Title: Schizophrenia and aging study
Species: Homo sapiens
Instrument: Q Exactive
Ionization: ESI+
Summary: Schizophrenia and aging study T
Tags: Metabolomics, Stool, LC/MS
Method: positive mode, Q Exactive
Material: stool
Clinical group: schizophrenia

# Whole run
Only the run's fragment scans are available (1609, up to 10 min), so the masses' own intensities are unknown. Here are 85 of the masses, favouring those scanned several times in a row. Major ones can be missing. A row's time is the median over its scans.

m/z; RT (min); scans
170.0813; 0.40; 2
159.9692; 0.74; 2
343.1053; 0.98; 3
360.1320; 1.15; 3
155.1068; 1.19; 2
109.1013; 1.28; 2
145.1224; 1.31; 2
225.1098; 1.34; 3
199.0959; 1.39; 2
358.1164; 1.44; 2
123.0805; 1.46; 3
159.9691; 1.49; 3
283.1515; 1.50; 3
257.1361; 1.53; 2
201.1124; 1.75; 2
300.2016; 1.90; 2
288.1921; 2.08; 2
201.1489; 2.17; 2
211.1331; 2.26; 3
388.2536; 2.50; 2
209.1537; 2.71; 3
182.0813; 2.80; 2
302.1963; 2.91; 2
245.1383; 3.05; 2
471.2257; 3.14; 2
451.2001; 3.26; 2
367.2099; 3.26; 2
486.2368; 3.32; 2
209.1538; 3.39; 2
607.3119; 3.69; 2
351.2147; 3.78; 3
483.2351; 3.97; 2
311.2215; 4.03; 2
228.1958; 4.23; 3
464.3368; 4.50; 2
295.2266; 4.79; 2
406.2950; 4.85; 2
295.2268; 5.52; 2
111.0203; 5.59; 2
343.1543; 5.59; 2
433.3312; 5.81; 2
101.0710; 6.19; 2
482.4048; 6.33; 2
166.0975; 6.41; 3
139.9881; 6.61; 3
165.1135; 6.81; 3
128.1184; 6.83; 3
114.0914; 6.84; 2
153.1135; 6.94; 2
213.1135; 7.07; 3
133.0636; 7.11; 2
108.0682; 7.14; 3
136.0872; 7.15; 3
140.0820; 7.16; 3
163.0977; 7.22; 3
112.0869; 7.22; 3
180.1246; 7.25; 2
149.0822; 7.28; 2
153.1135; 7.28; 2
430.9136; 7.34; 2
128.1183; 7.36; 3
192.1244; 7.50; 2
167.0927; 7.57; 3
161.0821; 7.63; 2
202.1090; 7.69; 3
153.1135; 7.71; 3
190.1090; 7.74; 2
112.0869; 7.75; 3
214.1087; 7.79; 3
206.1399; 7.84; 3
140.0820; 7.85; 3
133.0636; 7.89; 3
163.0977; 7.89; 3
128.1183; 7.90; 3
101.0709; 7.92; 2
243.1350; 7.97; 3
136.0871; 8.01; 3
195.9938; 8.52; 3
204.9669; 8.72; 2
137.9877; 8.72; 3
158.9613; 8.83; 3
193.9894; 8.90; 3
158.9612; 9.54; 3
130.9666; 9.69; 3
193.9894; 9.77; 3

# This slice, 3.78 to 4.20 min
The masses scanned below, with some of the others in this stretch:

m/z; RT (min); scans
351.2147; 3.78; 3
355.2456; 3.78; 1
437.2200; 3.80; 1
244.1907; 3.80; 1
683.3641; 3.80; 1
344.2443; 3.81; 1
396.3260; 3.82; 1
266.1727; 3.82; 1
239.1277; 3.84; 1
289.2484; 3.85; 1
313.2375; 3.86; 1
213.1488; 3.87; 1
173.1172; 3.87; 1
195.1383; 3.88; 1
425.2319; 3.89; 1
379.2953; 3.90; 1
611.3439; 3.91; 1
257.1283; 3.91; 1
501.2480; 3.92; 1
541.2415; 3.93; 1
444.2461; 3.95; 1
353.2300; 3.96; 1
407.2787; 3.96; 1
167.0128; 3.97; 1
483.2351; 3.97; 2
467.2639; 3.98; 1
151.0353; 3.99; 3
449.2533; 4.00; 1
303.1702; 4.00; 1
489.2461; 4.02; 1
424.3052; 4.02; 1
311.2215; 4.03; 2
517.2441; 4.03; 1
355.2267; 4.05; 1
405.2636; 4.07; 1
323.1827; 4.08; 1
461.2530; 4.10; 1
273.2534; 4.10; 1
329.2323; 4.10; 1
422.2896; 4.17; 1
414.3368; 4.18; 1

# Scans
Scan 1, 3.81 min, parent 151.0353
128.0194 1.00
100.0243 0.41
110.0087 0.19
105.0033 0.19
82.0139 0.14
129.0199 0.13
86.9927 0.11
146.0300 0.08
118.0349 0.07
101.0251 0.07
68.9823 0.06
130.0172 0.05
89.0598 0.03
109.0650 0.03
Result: Reads as magnesium adduct ion (MgC5H7N2O2+).

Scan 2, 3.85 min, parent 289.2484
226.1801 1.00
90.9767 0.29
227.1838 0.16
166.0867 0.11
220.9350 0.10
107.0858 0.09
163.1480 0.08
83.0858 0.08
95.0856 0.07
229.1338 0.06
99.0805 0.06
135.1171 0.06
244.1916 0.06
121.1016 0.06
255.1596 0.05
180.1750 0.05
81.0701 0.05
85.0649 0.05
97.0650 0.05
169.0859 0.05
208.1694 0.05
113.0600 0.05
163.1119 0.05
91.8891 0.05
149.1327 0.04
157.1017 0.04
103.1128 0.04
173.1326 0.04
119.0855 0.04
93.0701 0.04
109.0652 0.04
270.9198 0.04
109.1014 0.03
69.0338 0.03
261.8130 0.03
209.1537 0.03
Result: Best ion formula, uncertain: C15H33N2O3+.
Candidates for C15H29NO3 [M+NH4]+, with the chance of each: CCNC(=O)CCCCCCCCCCCC(=O)O (in silico), p=0.04 | Gly-C13:0, CCCCCCCCCCCCC(=O)NCC(=O)O, p=0.04 | CN(C)C(=O)CCCCCCCCCCCC(=O)O (in silico), p=0.03 | not listed, p=0.89
Fragment ions: 81.0701 C6H9+ | 83.0858 C6H11+ | 85.0649 C5H9O+ | 95.0856 C7H11+ | 97.0650 C6H9O+ | 99.0805 C6H11O+ | 103.1128 C6H15O+ | 107.0858 C8H11+ | 113.0600 C6H9O2+ | 119.0855 C9H11+ | 121.1016 C9H13+ | 135.1171 C10H15+ | 149.1327 C11H17+ | 157.1017 C12H13+ | 163.1480 C12H19+ | 180.1750 C12H22N+ | 208.1694 C13H22NO+ | 226.1801 C13H24NO2+ | 244.1916 C13H26NO3+ (C2H7N lost)

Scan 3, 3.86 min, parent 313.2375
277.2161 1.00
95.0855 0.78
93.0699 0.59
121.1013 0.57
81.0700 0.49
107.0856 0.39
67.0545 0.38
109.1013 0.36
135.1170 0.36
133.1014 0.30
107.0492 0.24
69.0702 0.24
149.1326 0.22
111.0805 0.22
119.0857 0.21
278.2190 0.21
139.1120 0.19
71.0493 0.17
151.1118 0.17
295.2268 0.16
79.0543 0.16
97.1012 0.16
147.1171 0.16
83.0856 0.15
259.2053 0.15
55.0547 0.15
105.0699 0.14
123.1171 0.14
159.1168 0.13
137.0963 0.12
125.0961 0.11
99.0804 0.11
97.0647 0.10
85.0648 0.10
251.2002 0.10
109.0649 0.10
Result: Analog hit: FA 18:2;O | [M+H]+ | delta +15.9949 | +O. That gives C18H32O4 ([M+H]+). Likely change: an extra oxygen (hydroxylated or oxidized form). The formula is firmer than the structure.
Fragment ions: 55.0547 C4H7+ | 67.0545 C5H7+ | 69.0702 C5H9+ | 71.0493 C4H7O+ | 79.0543 C6H7+ | 81.0700 C6H9+ | 83.0856 C6H11+ | 85.0648 C5H9O+ | 93.0699 C7H9+ | 95.0855 C7H11+ | 97.0647 C6H9O+ | 97.1012 C7H13+ | 99.0804 C6H11O+ | 105.0699 C8H9+ | 107.0492 C7H7O+ | 107.0856 C8H11+ | 109.0649 C7H9O+ | 109.1013 C8H13+ | 111.0805 C7H11O+ | 119.0857 C9H11+ | 121.1013 C9H13+ | 123.1171 C9H15+ | 125.0961 C8H13O+ | 133.1014 C10H13+ | 135.1170 C10H15+ | 137.0963 C9H13O+ | 139.1120 C9H15O+ | 147.1171 C11H15+ | 149.1326 C11H17+ | 151.1118 C10H15O+ | 159.1168 C12H15+ | 259.2053 C18H27O+ (3 H2O lost) | 277.2161 C18H29O2+ (2 H2O lost) | 295.2268 C18H31O3+ (H2O lost)

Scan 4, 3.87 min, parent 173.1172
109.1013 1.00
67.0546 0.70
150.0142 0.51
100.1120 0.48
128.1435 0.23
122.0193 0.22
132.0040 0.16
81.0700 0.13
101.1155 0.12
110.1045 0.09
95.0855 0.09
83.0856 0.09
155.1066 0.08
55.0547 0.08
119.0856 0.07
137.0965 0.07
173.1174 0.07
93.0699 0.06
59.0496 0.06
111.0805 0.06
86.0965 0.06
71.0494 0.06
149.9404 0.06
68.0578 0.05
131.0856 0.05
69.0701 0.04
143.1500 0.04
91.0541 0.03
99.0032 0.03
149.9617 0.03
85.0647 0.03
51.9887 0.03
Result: C9H17O3+; most likely C9H16O3 as [M+H]+. No structure assigned.
Fragment ions: 55.0547 C4H7+ | 59.0496 C3H7O+ | 67.0546 C5H7+ | 71.0494 C4H7O+ | 81.0700 C6H9+ (C3H8O3 lost) | 83.0856 C6H11+ (C3H6O3 lost) | 93.0699 C7H9+ | 95.0855 C7H11+ (C2H6O3 lost) | 109.1013 C8H13+ (CH2O2 + H2O lost) | 111.0805 C7H11O+ (C2H6O2 lost) | 119.0856 C9H11+ (3 H2O lost) | 137.0965 C9H13O+ (2 H2O lost) | 155.1066 C9H15O2+ (H2O lost) | 173.1174 C9H17O3+ (precursor)

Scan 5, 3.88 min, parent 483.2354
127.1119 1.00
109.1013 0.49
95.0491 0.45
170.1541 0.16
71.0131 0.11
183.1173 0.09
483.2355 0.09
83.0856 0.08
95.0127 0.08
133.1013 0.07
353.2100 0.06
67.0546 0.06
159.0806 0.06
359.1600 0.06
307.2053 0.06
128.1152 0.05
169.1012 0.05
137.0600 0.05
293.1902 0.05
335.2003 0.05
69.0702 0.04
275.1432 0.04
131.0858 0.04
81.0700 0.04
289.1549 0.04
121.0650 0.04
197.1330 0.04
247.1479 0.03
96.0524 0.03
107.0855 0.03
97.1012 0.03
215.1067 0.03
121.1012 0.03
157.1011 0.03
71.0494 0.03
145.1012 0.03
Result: C26H36NaO7+; most likely C26H36O7 as [M+Na]+. No structure assigned. Another ion of the same compound would help confirm this.
Fragment ions: 67.0546 C5H7+ | 69.0702 C5H9+ | 71.0131 C3H3O2+ | 81.0700 C6H9+ | 83.0856 C6H11+ | 95.0127 C5H3O2+ | 95.0491 C6H7O+ | 109.1013 C8H13+ | 127.1119 C8H15O+ | 131.0858 C10H11+ | 133.1013 C10H13+ | 137.0600 C8H9O2+ | 159.0806 C11H11O+ | 169.1012 C13H13+ | 183.1173 C14H15+ | 293.1902 C21H25O+ | 307.2053 C22H27O+ | 335.2003 C23H27O2+ | 483.2355 C26H36NaO7+ (precursor)

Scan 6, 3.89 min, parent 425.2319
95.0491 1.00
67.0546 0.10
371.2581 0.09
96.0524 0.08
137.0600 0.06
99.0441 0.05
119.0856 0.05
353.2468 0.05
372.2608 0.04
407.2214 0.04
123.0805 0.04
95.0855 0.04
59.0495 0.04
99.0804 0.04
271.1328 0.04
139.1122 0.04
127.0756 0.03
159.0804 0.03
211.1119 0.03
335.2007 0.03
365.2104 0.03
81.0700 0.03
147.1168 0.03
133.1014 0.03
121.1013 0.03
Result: Composition C26H33O5+; not identified further.
Fragment ions: 67.0546 C5H7+ | 95.0491 C6H7O+ | 99.0441 C5H7O2+ | 119.0856 C9H11+ | 123.0805 C8H11O+ | 137.0600 C8H9O2+ | 353.2468 C24H33O2+ (C2O3 lost) | 407.2214 C26H31O4+ (H2O lost)

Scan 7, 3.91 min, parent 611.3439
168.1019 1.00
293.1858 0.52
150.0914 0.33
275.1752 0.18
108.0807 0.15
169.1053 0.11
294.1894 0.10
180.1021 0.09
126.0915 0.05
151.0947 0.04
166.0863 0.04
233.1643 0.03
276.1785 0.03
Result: Best ion formula, uncertain: C33H47N4O7+.
Fragment ions: 108.0807 C7H10N+ | 126.0915 C7H12NO+ | 150.0914 C9H12NO+ | 168.1019 C9H14NO2+ | 180.1021 C10H14NO2+ | 275.1752 C16H23N2O2+ | 293.1858 C16H25N2O3+

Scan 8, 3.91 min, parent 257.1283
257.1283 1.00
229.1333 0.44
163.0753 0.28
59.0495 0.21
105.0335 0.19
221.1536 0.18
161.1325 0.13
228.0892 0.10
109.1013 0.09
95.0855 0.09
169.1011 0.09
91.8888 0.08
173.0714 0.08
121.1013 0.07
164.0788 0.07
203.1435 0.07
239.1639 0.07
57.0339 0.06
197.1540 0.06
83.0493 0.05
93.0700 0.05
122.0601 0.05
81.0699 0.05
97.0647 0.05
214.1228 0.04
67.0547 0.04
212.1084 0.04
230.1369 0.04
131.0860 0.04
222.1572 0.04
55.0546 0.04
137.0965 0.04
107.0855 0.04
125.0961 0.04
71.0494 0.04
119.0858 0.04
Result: Best ion formula, uncertain: C15H17N2O2+.
Fragment ions: 55.0546 C4H7+ | 57.0339 C3H5O+ | 59.0495 C3H7O+ | 67.0547 C5H7+ | 71.0494 C4H7O+ | 81.0699 C6H9+ | 83.0493 C5H7O+ | 93.0700 C7H9+ | 95.0855 C7H11+ | 97.0647 C6H9O+ | 105.0335 C7H5O+ | 107.0855 C8H11+ | 109.1013 C8H13+ | 119.0858 C9H11+ | 121.1013 C9H13+ | 122.0601 C7H8NO+ | 125.0961 C8H13O+ | 131.0860 C10H11+ | 137.0965 C9H13O+ | 161.1325 C12H17+ (C3N2O2 lost) | 163.0753 C10H11O2+ (C5H6N2 lost) | 169.1011 C13H13+ (C2H4N2O2 lost) | 173.0714 C10H9N2O+ (C5H8O lost) | 214.1228 C14H16NO+ (HNCO lost) | 228.0892 C13H12N2O2+• | 229.1333 C14H17N2O+ (CO lost) | 257.1283 C15H17N2O2+ (precursor)

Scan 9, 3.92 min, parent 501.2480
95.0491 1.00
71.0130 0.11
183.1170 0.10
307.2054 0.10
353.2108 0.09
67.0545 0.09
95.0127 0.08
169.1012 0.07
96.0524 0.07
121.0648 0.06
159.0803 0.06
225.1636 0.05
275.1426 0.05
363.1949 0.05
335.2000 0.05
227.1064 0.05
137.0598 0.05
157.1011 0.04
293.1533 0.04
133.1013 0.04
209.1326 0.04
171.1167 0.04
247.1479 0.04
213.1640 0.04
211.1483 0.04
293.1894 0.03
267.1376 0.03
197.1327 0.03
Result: Composition C28H37O8+; not identified further.
Fragment ions: 67.0545 C5H7+ | 71.0130 C3H3O2+ | 95.0127 C5H3O2+ | 95.0491 C6H7O+ | 121.0648 C8H9O+ | 133.1013 C10H13+ | 137.0598 C8H9O2+ | 157.1011 C12H13+ | 159.0803 C11H11O+ | 169.1012 C13H13+ | 183.1170 C14H15+ | 209.1326 C16H17+ | 225.1636 C17H21+ | 227.1064 C15H15O2+ | 275.1426 C20H19O+ | 293.1533 C20H21O2+ | 307.2054 C22H27O+ | 335.2000 C23H27O2+ | 353.2108 C23H29O3+ | 363.1949 C24H27O3+

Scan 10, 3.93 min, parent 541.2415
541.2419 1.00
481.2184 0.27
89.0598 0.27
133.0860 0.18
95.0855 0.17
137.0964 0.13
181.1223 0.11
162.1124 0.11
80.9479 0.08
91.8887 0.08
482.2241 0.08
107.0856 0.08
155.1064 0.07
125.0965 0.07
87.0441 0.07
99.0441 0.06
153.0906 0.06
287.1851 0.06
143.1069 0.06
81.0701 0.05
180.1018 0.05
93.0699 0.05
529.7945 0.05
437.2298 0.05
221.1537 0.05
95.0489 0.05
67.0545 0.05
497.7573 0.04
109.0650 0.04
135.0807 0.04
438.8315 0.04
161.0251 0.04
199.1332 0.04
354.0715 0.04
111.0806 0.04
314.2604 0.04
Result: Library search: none. No formula scored well. Small ions: 162.1124 C7H16NO3+, 155.1064 C9H15O2+, 143.1069 C8H15O2+, 137.0964 C9H13O+, 135.0807 C9H11O+, 133.0860 C6H13O3+, 125.0965 C8H13O+, 111.0806 C7H11O+, 109.0650 C7H9O+, 107.0856 C8H11+, 99.0441 C5H7O2+, 95.0855 C7H11+, 95.0489 C6H7O+, 93.0699 C7H9+, 89.0598 C4H9O2+, 87.0441 C4H7O2+, 81.0701 C6H9+, 67.0545 C5H7+.

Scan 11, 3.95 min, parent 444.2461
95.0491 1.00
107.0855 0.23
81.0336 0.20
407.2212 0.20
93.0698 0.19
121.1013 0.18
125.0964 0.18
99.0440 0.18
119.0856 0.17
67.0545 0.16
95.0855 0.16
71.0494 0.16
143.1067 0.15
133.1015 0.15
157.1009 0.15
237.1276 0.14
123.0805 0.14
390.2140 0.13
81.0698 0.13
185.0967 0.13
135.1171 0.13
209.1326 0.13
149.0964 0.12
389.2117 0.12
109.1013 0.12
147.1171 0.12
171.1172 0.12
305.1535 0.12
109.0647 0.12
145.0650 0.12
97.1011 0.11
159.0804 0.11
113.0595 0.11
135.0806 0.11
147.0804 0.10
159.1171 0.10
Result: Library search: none. No formula scored well. Losses from the precursor: 3 H2O to 390.2140. Small ions: 171.1172 C13H15+, 159.1171 C12H15+, 157.1009 C12H13+, 149.0964 C10H13O+, 147.1171 C11H15+, 143.1067 C8H15O2+, 135.1171 C10H15+, 135.0806 C9H11O+, 133.1015 C10H13+, 125.0964 C8H13O+, 123.0805 C8H11O+, 121.1013 C9H13+, 119.0856 C9H11+, 113.0595 C6H9O2+, 109.1013 C8H13+, 109.0647 C7H9O+, 107.0855 C8H11+, 99.0440 C5H7O2+, 97.1011 C7H13+, 95.0855 C7H11+, 95.0491 C6H7O+, 93.0698 C7H9+, 81.0698 C6H9+, 81.0336 C5H5O+, 71.0494 C4H7O+, 67.0545 C5H7+.

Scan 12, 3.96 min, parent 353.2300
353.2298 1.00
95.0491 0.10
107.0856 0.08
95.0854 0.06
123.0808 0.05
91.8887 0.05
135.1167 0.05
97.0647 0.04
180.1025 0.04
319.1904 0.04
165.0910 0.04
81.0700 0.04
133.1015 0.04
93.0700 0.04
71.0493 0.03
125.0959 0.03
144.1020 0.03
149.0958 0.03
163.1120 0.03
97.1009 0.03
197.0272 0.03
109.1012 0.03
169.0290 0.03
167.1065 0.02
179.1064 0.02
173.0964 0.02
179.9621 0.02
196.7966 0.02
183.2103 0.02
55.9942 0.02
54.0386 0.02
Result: Best ion formula, uncertain: C18H34NaO5+. A better scan would help confirm this.
Fragment ions: 71.0493 C4H7O+ | 81.0700 C6H9+ | 93.0700 C7H9+ | 95.0491 C6H7O+ | 95.0854 C7H11+ | 97.0647 C6H9O+ | 97.1009 C7H13+ | 107.0856 C8H11+ | 109.1012 C8H13+ | 123.0808 C8H11O+ | 125.0959 C8H13O+ | 133.1015 C10H13+ | 135.1167 C10H15+ | 149.0958 C10H13O+ | 163.1120 C11H15O+ | 165.0910 C10H13O2+ | 167.1065 C10H15O2+ | 173.0964 C12H13O+ | 179.1064 C11H15O2+ | 183.2103 C13H27+ | 353.2298 C18H34NaO5+ (precursor)

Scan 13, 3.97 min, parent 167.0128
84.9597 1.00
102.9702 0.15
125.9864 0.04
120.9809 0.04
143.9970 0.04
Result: Reads as inorganic or metal-containing ion.

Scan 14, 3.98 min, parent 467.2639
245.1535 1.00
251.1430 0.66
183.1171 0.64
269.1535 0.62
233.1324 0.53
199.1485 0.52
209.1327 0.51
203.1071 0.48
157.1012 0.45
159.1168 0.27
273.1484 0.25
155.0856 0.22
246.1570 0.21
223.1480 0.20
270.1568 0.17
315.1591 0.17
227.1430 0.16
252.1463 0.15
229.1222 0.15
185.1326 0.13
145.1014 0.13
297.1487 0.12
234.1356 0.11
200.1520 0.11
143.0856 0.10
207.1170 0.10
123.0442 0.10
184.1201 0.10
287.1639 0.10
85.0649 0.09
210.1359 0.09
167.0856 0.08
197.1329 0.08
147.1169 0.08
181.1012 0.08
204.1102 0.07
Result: C25H39O8+; most likely C25H38O8 as [M+H]+. No structure assigned.
Fragment ions: 85.0649 C5H9O+ | 123.0442 C7H7O2+ | 143.0856 C11H11+ | 145.1014 C11H13+ | 147.1169 C11H15+ | 155.0856 C12H11+ | 157.1012 C12H13+ | 159.1168 C12H15+ | 167.0856 C13H11+ | 181.1012 C14H13+ | 183.1171 C14H15+ | 185.1326 C14H17+ | 197.1329 C15H17+ | 199.1485 C15H19+ | 203.1071 C13H15O2+ | 207.1170 C16H15+ | 209.1327 C16H17+ | 223.1480 C17H19+ | 227.1430 C16H19O+ | 229.1222 C15H17O2+ | 233.1324 C18H17+ | 245.1535 C16H21O2+ | 251.1430 C18H19O+ | 273.1484 C17H21O3+ | 287.1639 C18H23O3+

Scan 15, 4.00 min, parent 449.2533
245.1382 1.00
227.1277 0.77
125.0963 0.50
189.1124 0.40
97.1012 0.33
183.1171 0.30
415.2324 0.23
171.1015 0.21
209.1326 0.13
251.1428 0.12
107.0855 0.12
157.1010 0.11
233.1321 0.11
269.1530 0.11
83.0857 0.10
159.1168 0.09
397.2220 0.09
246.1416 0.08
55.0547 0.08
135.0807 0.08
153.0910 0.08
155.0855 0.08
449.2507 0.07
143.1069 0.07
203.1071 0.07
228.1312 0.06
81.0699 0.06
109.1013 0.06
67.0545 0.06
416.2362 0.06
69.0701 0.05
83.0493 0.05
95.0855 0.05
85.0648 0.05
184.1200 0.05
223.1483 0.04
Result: Best ion formula, uncertain: C25H37O7+.
Fragment ions: 55.0547 C4H7+ | 67.0545 C5H7+ | 69.0701 C5H9+ | 81.0699 C6H9+ | 83.0493 C5H7O+ | 83.0857 C6H11+ | 85.0648 C5H9O+ | 95.0855 C7H11+ | 97.1012 C7H13+ | 107.0855 C8H11+ | 109.1013 C8H13+ | 125.0963 C8H13O+ | 135.0807 C9H11O+ | 143.1069 C8H15O2+ | 153.0910 C9H13O2+ | 155.0855 C12H11+ | 157.1010 C12H13+ | 159.1168 C12H15+ | 171.1015 C9H15O3+ | 183.1171 C14H15+ | 189.1124 C9H17O4+ | 203.1071 C13H15O2+ | 209.1326 C16H17+ | 223.1483 C17H19+ | 227.1277 C12H19O4+ | 233.1321 C18H17+ | 245.1382 C12H21O5+ | 269.1530 C18H21O2+ | 397.2220 C21H33O7+ (C4H4 lost) | 449.2507 C25H37O7+ (precursor)

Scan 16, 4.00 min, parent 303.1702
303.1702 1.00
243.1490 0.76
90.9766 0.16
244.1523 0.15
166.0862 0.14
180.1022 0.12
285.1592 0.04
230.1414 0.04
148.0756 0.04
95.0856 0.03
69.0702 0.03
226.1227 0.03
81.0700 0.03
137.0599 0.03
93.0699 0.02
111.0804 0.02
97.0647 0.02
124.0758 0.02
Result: Tentatively CCC1=C(C)C(=O)NC1=Cc1[nH]c(C)c(CCC(=O)O)c1C or a related isomer (C17H22N2O3, [M+H]+).
Candidates for C17H22N2O3 [M+H]+, with the chance of each: CCC1=C(C)C(=O)NC1=Cc1[nH]c(C)c(CCC(=O)O)c1C, p=0.29 | CCC1=C(CC)C(=Cc2[nH]cc(CCC(=O)O)c2C)NC1=O, p=0.05 | CCC1=C(C)C(=O)NC1=Cc1cc(C)c(CCCC(=O)O)[nH]1, p=0.04 | not listed, p=0.62
Fragment ions: 69.0702 C5H9+ | 95.0856 C7H11+ | 148.0756 C9H10NO+ | 166.0862 C9H12NO2+ | 180.1022 C10H14NO2+ | 243.1490 C15H19N2O+ (C2H4O2 lost) | 285.1592 C17H21N2O2+ (H2O lost) | 303.1702 C17H23N2O3+ (precursor)

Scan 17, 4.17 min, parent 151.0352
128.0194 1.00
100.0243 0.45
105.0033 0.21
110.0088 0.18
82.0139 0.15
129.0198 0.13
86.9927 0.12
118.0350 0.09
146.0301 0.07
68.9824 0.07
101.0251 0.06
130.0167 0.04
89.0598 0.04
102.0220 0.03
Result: Reads as magnesium adduct ion (MgC5H7N2O2+).

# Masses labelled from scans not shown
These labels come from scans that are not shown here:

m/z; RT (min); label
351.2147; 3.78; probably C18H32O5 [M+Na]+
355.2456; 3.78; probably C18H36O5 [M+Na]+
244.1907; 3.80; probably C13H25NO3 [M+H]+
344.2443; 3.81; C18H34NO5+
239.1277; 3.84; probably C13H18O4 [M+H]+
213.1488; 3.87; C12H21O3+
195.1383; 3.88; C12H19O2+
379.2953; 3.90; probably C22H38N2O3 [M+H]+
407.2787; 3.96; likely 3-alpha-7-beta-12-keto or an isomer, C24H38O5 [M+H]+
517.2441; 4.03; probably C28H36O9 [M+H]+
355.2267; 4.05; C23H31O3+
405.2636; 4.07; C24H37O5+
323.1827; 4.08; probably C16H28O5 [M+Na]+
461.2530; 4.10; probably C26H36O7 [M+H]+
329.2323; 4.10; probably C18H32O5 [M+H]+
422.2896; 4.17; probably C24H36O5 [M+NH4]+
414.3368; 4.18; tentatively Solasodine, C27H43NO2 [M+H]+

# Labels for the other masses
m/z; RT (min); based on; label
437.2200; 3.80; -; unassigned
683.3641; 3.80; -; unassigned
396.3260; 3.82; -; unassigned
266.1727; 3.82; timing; probably [M+Na]+ of the molecule that gives 244.1907 (C13H25NO3)
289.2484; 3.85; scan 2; tentatively C15H33N2O3+
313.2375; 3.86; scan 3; probably C18H32O4 [M+H]+
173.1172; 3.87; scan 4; probably C9H16O3 [M+H]+
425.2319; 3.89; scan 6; C26H33O5+
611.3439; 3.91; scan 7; tentatively C33H47N4O7+
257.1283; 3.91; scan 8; tentatively C15H17N2O2+
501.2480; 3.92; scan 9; C28H37O8+
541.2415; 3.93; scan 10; unassigned
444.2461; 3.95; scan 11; unassigned
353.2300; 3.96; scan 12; tentatively C18H34NaO5+
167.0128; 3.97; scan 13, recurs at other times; probably an inorganic or metal-containing ion (perhaps background, or a peak's tail)
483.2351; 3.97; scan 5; probably C26H36O7 [M+Na]+
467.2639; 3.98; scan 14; probably C25H38O8 [M+H]+
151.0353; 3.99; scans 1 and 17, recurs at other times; probably a magnesium adduct ion (perhaps background, or a peak's tail)
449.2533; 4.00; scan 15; tentatively C25H37O7+
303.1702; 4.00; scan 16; tentatively CCC1=C(C)C(=O)NC1=Cc1[nH]c(C)c(CCC(=O)O)c1C or an isomer, C17H22N2O3 [M+H]+
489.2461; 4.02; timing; probably [M+Na]+ of the molecule that gives 467.2639 (C25H38O8)
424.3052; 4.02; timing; probably [M+NH4]+ of the molecule that gives 407.2787 (likely 3-alpha-7-beta-12-keto or an isomer)
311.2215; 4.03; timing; probably [M+H-H2O]+ of the molecule that gives 329.2323 (C18H32O5)
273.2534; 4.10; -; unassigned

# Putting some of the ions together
- At 3.80 min, 2 masses probably come from one molecule, C13H25NO3: 244.1907 [M+H]+ and 266.1727 [M+Na]+.
- At 3.96 min, 2 masses probably come from one molecule, likely 3-alpha-7-beta-12-keto or an isomer (C24H38O5): 407.2787 [M+H]+ and 424.3052 [M+NH4]+.
- At 3.98 min, 2 masses probably come from one molecule, C25H38O8: 467.2639 [M+H]+ and 489.2461 [M+Na]+.
- At 4.10 min, 2 masses probably come from one molecule, C18H32O5: 329.2323 [M+H]+ and 311.2215 [M+H-H2O]+.